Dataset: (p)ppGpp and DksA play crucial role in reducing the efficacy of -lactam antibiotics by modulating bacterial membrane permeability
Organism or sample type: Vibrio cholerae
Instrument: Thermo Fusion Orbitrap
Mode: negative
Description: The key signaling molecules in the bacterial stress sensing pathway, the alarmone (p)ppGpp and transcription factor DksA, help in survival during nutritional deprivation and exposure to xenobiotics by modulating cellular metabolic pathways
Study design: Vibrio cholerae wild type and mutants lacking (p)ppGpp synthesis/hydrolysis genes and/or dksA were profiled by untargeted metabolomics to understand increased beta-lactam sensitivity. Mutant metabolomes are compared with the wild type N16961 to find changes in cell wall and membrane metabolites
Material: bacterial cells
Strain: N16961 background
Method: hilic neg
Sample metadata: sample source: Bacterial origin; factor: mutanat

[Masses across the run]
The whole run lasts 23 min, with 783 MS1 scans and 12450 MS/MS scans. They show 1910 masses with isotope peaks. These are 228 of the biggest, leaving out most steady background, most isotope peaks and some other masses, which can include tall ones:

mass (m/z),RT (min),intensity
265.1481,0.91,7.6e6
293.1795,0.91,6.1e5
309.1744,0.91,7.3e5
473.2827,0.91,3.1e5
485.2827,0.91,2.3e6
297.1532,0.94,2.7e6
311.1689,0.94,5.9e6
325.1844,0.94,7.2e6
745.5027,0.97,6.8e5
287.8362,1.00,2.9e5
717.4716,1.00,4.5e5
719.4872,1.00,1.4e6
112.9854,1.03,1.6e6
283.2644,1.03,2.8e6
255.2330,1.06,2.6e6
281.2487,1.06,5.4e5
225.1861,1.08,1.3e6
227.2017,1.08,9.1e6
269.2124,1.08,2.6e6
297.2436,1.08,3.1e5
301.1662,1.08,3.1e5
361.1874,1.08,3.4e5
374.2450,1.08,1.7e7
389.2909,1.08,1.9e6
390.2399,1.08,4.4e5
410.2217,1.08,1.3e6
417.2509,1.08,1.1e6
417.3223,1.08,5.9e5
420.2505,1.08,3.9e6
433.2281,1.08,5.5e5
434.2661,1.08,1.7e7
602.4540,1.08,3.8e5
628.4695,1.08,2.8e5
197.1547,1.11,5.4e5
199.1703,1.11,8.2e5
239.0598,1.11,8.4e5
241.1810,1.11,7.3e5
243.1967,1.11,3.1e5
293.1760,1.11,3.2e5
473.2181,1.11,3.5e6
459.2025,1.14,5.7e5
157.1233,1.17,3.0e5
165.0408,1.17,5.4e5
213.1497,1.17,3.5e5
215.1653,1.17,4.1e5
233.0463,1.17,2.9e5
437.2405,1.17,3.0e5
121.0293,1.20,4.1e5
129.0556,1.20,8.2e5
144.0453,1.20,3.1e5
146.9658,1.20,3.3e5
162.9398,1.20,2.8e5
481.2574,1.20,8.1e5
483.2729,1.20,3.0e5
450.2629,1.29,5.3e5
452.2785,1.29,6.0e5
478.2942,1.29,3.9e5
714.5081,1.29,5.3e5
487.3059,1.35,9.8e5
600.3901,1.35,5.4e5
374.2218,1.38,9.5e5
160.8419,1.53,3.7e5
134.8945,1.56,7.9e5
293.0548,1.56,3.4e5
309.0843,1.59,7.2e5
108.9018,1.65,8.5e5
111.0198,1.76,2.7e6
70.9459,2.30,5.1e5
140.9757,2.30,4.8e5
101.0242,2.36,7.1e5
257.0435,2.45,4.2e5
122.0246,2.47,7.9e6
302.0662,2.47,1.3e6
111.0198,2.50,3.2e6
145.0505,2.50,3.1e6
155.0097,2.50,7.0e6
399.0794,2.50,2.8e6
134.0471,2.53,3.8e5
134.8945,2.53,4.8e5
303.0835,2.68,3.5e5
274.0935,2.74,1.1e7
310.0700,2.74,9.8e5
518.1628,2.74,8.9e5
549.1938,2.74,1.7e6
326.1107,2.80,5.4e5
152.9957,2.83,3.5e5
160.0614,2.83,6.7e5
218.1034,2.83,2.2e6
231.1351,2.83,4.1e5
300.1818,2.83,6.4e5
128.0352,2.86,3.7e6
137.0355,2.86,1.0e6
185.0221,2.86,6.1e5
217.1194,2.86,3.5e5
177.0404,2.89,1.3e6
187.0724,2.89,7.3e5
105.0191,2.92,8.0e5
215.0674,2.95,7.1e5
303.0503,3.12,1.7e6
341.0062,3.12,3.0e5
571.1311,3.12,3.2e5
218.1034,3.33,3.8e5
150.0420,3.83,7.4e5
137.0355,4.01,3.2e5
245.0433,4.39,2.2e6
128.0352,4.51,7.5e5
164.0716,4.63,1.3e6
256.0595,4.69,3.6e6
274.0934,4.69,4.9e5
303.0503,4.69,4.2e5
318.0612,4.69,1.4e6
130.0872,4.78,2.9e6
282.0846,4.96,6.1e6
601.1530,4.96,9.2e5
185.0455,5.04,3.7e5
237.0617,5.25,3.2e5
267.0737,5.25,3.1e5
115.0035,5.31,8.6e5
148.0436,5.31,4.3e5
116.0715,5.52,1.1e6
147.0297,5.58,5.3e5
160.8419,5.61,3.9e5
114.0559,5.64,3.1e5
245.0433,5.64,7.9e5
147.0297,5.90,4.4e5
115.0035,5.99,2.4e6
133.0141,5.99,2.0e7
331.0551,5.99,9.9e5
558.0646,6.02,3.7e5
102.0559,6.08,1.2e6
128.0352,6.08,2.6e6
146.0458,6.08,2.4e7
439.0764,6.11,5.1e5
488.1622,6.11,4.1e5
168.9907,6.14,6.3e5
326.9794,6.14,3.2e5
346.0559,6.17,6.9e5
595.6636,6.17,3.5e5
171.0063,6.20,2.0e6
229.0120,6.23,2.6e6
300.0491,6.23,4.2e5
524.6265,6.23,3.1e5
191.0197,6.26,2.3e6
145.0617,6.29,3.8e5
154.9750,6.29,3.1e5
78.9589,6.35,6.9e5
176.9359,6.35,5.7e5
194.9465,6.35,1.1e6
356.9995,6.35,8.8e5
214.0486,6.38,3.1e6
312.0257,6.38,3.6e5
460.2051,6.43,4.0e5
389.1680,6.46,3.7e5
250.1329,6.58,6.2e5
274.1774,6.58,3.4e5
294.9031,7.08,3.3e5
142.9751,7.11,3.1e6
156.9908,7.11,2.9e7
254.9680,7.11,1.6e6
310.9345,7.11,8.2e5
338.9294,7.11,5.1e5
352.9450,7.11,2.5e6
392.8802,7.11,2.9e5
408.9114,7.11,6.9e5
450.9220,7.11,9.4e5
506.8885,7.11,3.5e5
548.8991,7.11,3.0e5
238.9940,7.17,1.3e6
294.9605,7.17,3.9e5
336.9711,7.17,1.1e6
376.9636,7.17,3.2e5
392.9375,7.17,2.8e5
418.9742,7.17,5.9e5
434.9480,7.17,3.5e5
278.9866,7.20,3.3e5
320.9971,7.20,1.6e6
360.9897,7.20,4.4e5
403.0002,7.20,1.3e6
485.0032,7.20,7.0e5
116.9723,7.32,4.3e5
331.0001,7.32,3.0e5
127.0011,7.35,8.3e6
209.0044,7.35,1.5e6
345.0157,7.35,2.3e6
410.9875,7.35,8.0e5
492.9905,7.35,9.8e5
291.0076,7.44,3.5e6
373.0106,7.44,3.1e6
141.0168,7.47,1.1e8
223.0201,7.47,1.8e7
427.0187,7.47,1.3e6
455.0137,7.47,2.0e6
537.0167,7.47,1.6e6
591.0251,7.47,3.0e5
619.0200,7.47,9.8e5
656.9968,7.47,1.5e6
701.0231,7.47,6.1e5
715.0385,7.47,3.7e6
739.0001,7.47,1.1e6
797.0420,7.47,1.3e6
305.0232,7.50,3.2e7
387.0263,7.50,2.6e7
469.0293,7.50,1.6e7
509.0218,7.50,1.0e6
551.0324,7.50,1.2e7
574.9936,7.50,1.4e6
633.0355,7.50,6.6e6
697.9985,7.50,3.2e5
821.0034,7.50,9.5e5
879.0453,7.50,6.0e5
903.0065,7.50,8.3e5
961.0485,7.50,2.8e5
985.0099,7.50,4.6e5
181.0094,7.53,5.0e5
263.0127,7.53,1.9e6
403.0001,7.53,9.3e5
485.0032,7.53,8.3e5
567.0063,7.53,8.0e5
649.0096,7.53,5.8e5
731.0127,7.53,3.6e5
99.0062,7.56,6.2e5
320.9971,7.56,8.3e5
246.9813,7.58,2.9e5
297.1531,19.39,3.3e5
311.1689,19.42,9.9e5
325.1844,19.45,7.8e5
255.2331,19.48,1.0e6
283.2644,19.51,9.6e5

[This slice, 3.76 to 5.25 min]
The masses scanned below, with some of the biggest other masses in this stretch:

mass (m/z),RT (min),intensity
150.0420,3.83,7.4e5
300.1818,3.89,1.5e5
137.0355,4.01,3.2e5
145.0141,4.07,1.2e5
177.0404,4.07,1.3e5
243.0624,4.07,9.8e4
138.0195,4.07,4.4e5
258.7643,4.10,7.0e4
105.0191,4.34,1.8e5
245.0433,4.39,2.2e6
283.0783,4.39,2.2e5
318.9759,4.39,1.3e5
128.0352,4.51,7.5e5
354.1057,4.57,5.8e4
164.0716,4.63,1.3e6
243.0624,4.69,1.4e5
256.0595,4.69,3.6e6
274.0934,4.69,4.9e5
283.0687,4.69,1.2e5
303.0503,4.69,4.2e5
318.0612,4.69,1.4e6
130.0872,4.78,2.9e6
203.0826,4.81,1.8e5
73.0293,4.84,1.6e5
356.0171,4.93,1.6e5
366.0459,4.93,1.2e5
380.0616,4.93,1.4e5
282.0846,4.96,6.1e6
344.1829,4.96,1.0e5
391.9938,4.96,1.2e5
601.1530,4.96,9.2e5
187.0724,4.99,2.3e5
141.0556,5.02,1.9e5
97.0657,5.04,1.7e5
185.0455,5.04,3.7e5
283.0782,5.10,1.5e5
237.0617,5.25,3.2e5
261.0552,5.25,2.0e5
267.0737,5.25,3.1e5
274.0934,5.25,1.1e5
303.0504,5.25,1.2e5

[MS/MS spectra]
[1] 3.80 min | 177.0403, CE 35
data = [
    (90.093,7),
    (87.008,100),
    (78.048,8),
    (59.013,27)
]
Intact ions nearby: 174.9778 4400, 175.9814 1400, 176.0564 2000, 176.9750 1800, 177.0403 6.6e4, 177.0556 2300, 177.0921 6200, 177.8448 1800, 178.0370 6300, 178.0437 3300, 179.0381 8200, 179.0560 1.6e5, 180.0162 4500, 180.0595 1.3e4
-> Ion formula C6H9O6-; adduct and structure open.
Peaks:
59.013 C2H3O2-
87.008 C3H3O3-

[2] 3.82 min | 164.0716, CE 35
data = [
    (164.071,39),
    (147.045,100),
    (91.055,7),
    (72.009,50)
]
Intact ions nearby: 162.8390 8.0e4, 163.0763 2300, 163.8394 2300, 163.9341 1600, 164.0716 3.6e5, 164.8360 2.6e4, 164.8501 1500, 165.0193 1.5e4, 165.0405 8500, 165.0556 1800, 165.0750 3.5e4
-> [M-H]- of C9H11NO2: Phenylalanine, NC(Cc1ccccc1)C(=O)O. Class: Carboxylic acids and derivatives.
Peaks:
72.009 C2H2NO2-
91.055 C7H7-
147.045 C9H7O2-
164.071 C9H10NO2- (precursor)
Chance of each structure for C9H11NO2 [M-H]-:
Phenylalanine, NC(Cc1ccccc1)C(=O)O, p=0.97
none of these, p=0.03

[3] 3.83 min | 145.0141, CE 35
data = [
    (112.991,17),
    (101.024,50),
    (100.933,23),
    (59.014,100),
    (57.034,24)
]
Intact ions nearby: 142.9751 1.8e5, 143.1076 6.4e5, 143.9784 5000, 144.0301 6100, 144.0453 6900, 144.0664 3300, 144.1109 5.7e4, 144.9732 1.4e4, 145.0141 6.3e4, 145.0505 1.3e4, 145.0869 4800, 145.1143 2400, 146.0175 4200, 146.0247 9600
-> Ion formula C5H5O5-; adduct and structure open.
Peaks:
57.034 C3H5O-
59.014 C2H3O2-
101.024 C4H5O3-

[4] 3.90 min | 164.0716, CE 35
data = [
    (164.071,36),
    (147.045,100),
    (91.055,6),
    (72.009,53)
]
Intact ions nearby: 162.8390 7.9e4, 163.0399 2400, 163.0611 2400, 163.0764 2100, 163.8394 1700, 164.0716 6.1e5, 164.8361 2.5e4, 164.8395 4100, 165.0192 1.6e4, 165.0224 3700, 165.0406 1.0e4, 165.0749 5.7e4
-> [M-H]- of C9H11NO2: Phenylalanine, NC(Cc1ccccc1)C(=O)O. Class: Carboxylic acids and derivatives.
Peaks:
72.009 C2H2NO2-
91.055 C7H7-
147.045 C9H7O2-
164.071 C9H10NO2- (precursor)
Chance of each structure for C9H11NO2 [M-H]-:
Phenylalanine, NC(Cc1ccccc1)C(=O)O, p=0.97
none of these, p=0.03

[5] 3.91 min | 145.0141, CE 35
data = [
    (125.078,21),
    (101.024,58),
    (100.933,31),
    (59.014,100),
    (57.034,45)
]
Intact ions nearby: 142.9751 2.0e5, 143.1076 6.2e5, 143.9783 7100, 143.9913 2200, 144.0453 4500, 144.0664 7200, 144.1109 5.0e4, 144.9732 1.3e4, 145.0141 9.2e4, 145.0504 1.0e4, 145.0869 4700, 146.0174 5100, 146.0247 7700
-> Ion formula C5H5O5-; adduct and structure open.
Peaks:
57.034 C3H5O-
59.014 C2H3O2-
101.024 C4H5O3-

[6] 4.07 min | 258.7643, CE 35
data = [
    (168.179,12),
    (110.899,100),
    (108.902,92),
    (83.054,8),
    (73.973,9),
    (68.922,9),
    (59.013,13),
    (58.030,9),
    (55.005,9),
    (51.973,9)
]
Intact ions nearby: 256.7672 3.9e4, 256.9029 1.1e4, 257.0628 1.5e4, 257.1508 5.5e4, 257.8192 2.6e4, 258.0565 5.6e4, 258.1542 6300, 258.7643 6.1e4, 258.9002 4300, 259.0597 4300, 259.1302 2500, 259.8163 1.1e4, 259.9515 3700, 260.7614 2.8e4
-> Reads as inorganic or metal-containing ion. The spectrum may be mixed.

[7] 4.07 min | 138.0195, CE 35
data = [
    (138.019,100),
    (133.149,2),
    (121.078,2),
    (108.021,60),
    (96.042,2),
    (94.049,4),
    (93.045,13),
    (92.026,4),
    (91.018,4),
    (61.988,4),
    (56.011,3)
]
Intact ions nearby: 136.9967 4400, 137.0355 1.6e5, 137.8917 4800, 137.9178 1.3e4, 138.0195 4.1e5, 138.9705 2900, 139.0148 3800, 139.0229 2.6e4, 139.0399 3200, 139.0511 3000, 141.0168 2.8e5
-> Likely formula C6H5NO3 ([M-H]-, ion C6H4NO3-).

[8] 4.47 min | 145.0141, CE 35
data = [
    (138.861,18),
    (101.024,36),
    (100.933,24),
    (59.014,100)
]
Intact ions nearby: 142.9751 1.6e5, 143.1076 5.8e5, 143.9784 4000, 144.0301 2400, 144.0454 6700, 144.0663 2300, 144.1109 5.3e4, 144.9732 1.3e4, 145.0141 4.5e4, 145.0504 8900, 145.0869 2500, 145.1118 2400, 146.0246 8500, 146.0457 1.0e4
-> Ion formula C5H5O5-; adduct and structure open.
Peaks:
59.014 C2H3O2-
101.024 C4H5O3-

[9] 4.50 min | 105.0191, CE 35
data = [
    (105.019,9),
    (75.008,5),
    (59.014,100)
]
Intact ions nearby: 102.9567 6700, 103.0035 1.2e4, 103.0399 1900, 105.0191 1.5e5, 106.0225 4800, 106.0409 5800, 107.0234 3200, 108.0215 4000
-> Ion formula C3H5O4-; adduct and structure open.
Peaks:
59.014 C2H3O2-
75.008 C2H3O3-
105.019 C3H5O4- (precursor)

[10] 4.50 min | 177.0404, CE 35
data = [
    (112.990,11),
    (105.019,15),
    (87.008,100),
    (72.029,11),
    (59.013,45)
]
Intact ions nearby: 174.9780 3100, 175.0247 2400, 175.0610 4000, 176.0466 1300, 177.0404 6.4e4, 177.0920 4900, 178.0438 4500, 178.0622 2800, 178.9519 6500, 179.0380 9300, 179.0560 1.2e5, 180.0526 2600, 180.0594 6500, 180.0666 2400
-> Ion formula C6H9O6-; adduct and structure open.
Peaks:
59.013 C2H3O2-
87.008 C3H3O3-
105.019 C3H5O4-

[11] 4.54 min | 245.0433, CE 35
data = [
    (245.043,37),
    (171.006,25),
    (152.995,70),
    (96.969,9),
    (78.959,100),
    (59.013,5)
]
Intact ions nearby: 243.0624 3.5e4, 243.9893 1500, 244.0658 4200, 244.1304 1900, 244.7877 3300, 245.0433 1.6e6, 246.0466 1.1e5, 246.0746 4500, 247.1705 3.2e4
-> Ion formula C6H14O8P-; adduct and structure open.
Peaks:
59.013 C2H3O2-
78.959 O3P-
96.969 H2O4P-
152.995 C3H6O5P-
171.006 C3H8O6P-
245.043 C6H14O8P- (precursor)

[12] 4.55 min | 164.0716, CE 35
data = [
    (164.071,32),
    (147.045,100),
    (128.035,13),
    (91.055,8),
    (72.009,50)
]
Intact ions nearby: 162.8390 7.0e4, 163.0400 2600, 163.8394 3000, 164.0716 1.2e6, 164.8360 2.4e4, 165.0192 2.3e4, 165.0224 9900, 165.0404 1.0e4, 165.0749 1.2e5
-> [M-H]- of C9H11NO2: Phenylalanine, NC(Cc1ccccc1)C(=O)O. Class: Carboxylic acids and derivatives.
Peaks:
72.009 C2H2NO2-
91.055 C7H7-
147.045 C9H7O2-
164.071 C9H10NO2- (precursor)
Chance of each structure for C9H11NO2 [M-H]-:
Phenylalanine, NC(Cc1ccccc1)C(=O)O, p=0.97
none of these, p=0.03

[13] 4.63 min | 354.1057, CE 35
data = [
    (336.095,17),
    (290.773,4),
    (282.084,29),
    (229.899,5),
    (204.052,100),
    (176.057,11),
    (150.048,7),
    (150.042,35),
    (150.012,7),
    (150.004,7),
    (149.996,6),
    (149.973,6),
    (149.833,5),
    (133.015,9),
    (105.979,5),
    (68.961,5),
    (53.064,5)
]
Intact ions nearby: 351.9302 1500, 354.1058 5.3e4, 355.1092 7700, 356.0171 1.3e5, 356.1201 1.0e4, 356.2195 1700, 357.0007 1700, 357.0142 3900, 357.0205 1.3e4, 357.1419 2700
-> Likely formula C13H17N5O7 ([M-H]-, ion C13H16N5O7-). Class: Purine nucleosides.
Peaks:
150.042 C5H4N5O-
176.057 C7H6N5O-
204.052 C8H6N5O2-
282.084 C10H12N5O5-
336.095 C13H14N5O6-
Chance of each structure for C13H17N5O7 [M-H]-:
CC1(O)Nc2nc3c(ncn3C3OC(CO)C(O)C3O)c(=O)n2C1O, p=0.12
CC(=O)C(O)Nc1nc2c(ncn2C2OC(CO)C(O)C2O)c(=O)[nH]1 (in silico), p=0.06
CC1(O)C(O)Nc2nc3c(ncn3C3OC(CO)C(O)C3O)c(=O)n21, p=0.03
none of these, p=0.79

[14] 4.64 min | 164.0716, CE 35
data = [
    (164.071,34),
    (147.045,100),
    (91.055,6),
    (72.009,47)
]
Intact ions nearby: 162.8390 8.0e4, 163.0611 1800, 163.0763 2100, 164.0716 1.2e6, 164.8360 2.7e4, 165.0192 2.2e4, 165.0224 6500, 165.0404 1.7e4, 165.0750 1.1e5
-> [M-H]- of C9H11NO2: Phenylalanine, NC(Cc1ccccc1)C(=O)O. Class: Carboxylic acids and derivatives.
Peaks:
72.009 C2H2NO2-
91.055 C7H7-
147.045 C9H7O2-
164.071 C9H10NO2- (precursor)
Chance of each structure for C9H11NO2 [M-H]-:
Phenylalanine, NC(Cc1ccccc1)C(=O)O, p=0.97
none of these, p=0.03

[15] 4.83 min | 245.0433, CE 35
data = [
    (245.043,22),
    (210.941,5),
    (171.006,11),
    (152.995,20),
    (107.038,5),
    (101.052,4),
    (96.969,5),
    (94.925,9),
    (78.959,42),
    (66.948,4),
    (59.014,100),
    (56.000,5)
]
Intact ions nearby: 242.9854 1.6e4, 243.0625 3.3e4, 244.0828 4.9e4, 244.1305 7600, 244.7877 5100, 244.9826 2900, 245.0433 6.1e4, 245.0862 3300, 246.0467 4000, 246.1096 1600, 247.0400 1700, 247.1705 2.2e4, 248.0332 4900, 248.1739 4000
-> Ion formula C6H14O8P-; adduct and structure open. Class: Organic phosphoric acids and derivatives.
Peaks:
59.014 C2H3O2-
78.959 O3P-
96.969 H2O4P-
152.995 C3H6O5P-
171.006 C3H8O6P-
245.043 C6H14O8P- (precursor)

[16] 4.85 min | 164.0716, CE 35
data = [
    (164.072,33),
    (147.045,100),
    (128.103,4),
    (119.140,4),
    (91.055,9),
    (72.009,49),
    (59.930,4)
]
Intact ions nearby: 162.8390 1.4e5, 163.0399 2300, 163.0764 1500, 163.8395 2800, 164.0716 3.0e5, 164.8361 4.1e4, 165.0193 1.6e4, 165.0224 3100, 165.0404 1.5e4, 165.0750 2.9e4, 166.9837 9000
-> [M-H]- of C9H11NO2: Phenylalanine, NC(Cc1ccccc1)C(=O)O. Class: Carboxylic acids and derivatives.
Peaks:
72.009 C2H2NO2-
91.055 C7H7-
147.045 C9H7O2-
164.072 C9H10NO2- (precursor)
Chance of each structure for C9H11NO2 [M-H]-:
Phenylalanine, NC(Cc1ccccc1)C(=O)O, p=0.97
none of these, p=0.03

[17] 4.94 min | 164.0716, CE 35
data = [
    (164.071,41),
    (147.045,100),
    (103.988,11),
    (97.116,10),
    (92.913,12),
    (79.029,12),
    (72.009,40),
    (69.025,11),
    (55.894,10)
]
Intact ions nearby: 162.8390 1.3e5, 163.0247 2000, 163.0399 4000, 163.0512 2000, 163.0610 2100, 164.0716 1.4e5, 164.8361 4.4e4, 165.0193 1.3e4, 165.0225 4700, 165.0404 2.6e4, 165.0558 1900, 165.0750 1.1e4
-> Likely formula C9H11NO2 ([M-H]-, ion C9H10NO2-).
Peaks:
72.009 C2H2NO2-
147.045 C9H7O2-
164.071 C9H10NO2- (precursor)
Chance of each structure for C9H11NO2 [M-H]-:
Phenylalanine, NC(Cc1ccccc1)C(=O)O, p=0.47
none of these, p=0.53

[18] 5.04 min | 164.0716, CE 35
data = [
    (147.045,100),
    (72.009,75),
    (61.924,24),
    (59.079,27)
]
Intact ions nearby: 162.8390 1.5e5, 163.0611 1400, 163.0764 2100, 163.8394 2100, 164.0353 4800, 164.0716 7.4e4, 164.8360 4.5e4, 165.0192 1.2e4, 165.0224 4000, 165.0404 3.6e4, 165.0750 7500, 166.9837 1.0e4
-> Likely formula C9H11NO2 ([M-H]-, ion C9H10NO2-).
Peaks:
72.009 C2H2NO2-
147.045 C9H7O2-
Chance of each structure for C9H11NO2 [M-H]-:
Phenylalanine, NC(Cc1ccccc1)C(=O)O, p=0.32
none of these, p=0.68

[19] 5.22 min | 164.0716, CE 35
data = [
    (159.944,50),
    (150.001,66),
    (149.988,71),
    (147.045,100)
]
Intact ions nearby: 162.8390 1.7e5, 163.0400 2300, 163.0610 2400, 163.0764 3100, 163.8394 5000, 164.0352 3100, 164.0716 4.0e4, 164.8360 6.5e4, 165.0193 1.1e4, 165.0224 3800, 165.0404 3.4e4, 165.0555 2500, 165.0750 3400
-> Ion formula C9H10NO2-; adduct and structure open. Some main peaks are unassigned, so the spectrum may be mixed.

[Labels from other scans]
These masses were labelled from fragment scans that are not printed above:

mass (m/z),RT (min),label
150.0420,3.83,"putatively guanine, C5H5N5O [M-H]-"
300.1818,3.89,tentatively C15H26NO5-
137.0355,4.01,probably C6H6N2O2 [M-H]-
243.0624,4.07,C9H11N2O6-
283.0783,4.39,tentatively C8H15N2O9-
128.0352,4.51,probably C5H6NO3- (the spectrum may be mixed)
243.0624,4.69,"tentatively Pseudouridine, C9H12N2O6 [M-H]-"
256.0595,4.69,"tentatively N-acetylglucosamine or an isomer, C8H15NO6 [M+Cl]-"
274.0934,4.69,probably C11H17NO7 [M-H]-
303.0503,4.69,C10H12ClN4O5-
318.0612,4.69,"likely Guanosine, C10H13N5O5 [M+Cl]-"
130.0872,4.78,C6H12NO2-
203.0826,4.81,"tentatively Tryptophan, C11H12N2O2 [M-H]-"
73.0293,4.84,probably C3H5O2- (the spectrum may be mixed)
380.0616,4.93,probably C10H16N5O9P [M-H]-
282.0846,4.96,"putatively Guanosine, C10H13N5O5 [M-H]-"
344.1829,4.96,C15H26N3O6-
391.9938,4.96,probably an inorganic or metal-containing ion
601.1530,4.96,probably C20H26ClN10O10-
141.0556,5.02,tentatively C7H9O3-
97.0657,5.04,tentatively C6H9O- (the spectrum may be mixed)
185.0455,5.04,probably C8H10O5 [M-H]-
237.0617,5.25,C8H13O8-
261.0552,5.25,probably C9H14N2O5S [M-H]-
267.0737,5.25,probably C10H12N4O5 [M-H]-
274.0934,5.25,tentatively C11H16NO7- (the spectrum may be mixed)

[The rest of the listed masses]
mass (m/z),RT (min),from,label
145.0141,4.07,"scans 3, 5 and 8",C5H5O5-
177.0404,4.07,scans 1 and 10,C6H9O6-
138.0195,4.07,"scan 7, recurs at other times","probably C6H5NO3 [M-H]- (perhaps background, or a peak's tail)"
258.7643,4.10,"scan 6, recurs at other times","probably an inorganic or metal-containing ion (perhaps background, or a peak's tail)"
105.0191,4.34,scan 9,C3H5O4-
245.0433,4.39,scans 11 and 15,C6H14O8P-
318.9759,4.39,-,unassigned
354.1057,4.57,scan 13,probably C13H17N5O7 [M-H]-
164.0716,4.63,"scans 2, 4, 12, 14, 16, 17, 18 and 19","Phenylalanine, C9H11NO2 [M-H]-"
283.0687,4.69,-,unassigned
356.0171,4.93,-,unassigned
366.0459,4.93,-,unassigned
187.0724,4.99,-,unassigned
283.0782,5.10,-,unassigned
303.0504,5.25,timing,probably [M+Cl]- of the molecule that gives 267.0737 (C10H12N4O5)

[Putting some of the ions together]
- At 5.25 min, 2 masses probably come from one molecule, C10H12N4O5: 267.0737 [M-H]- and 303.0504 [M+Cl]-.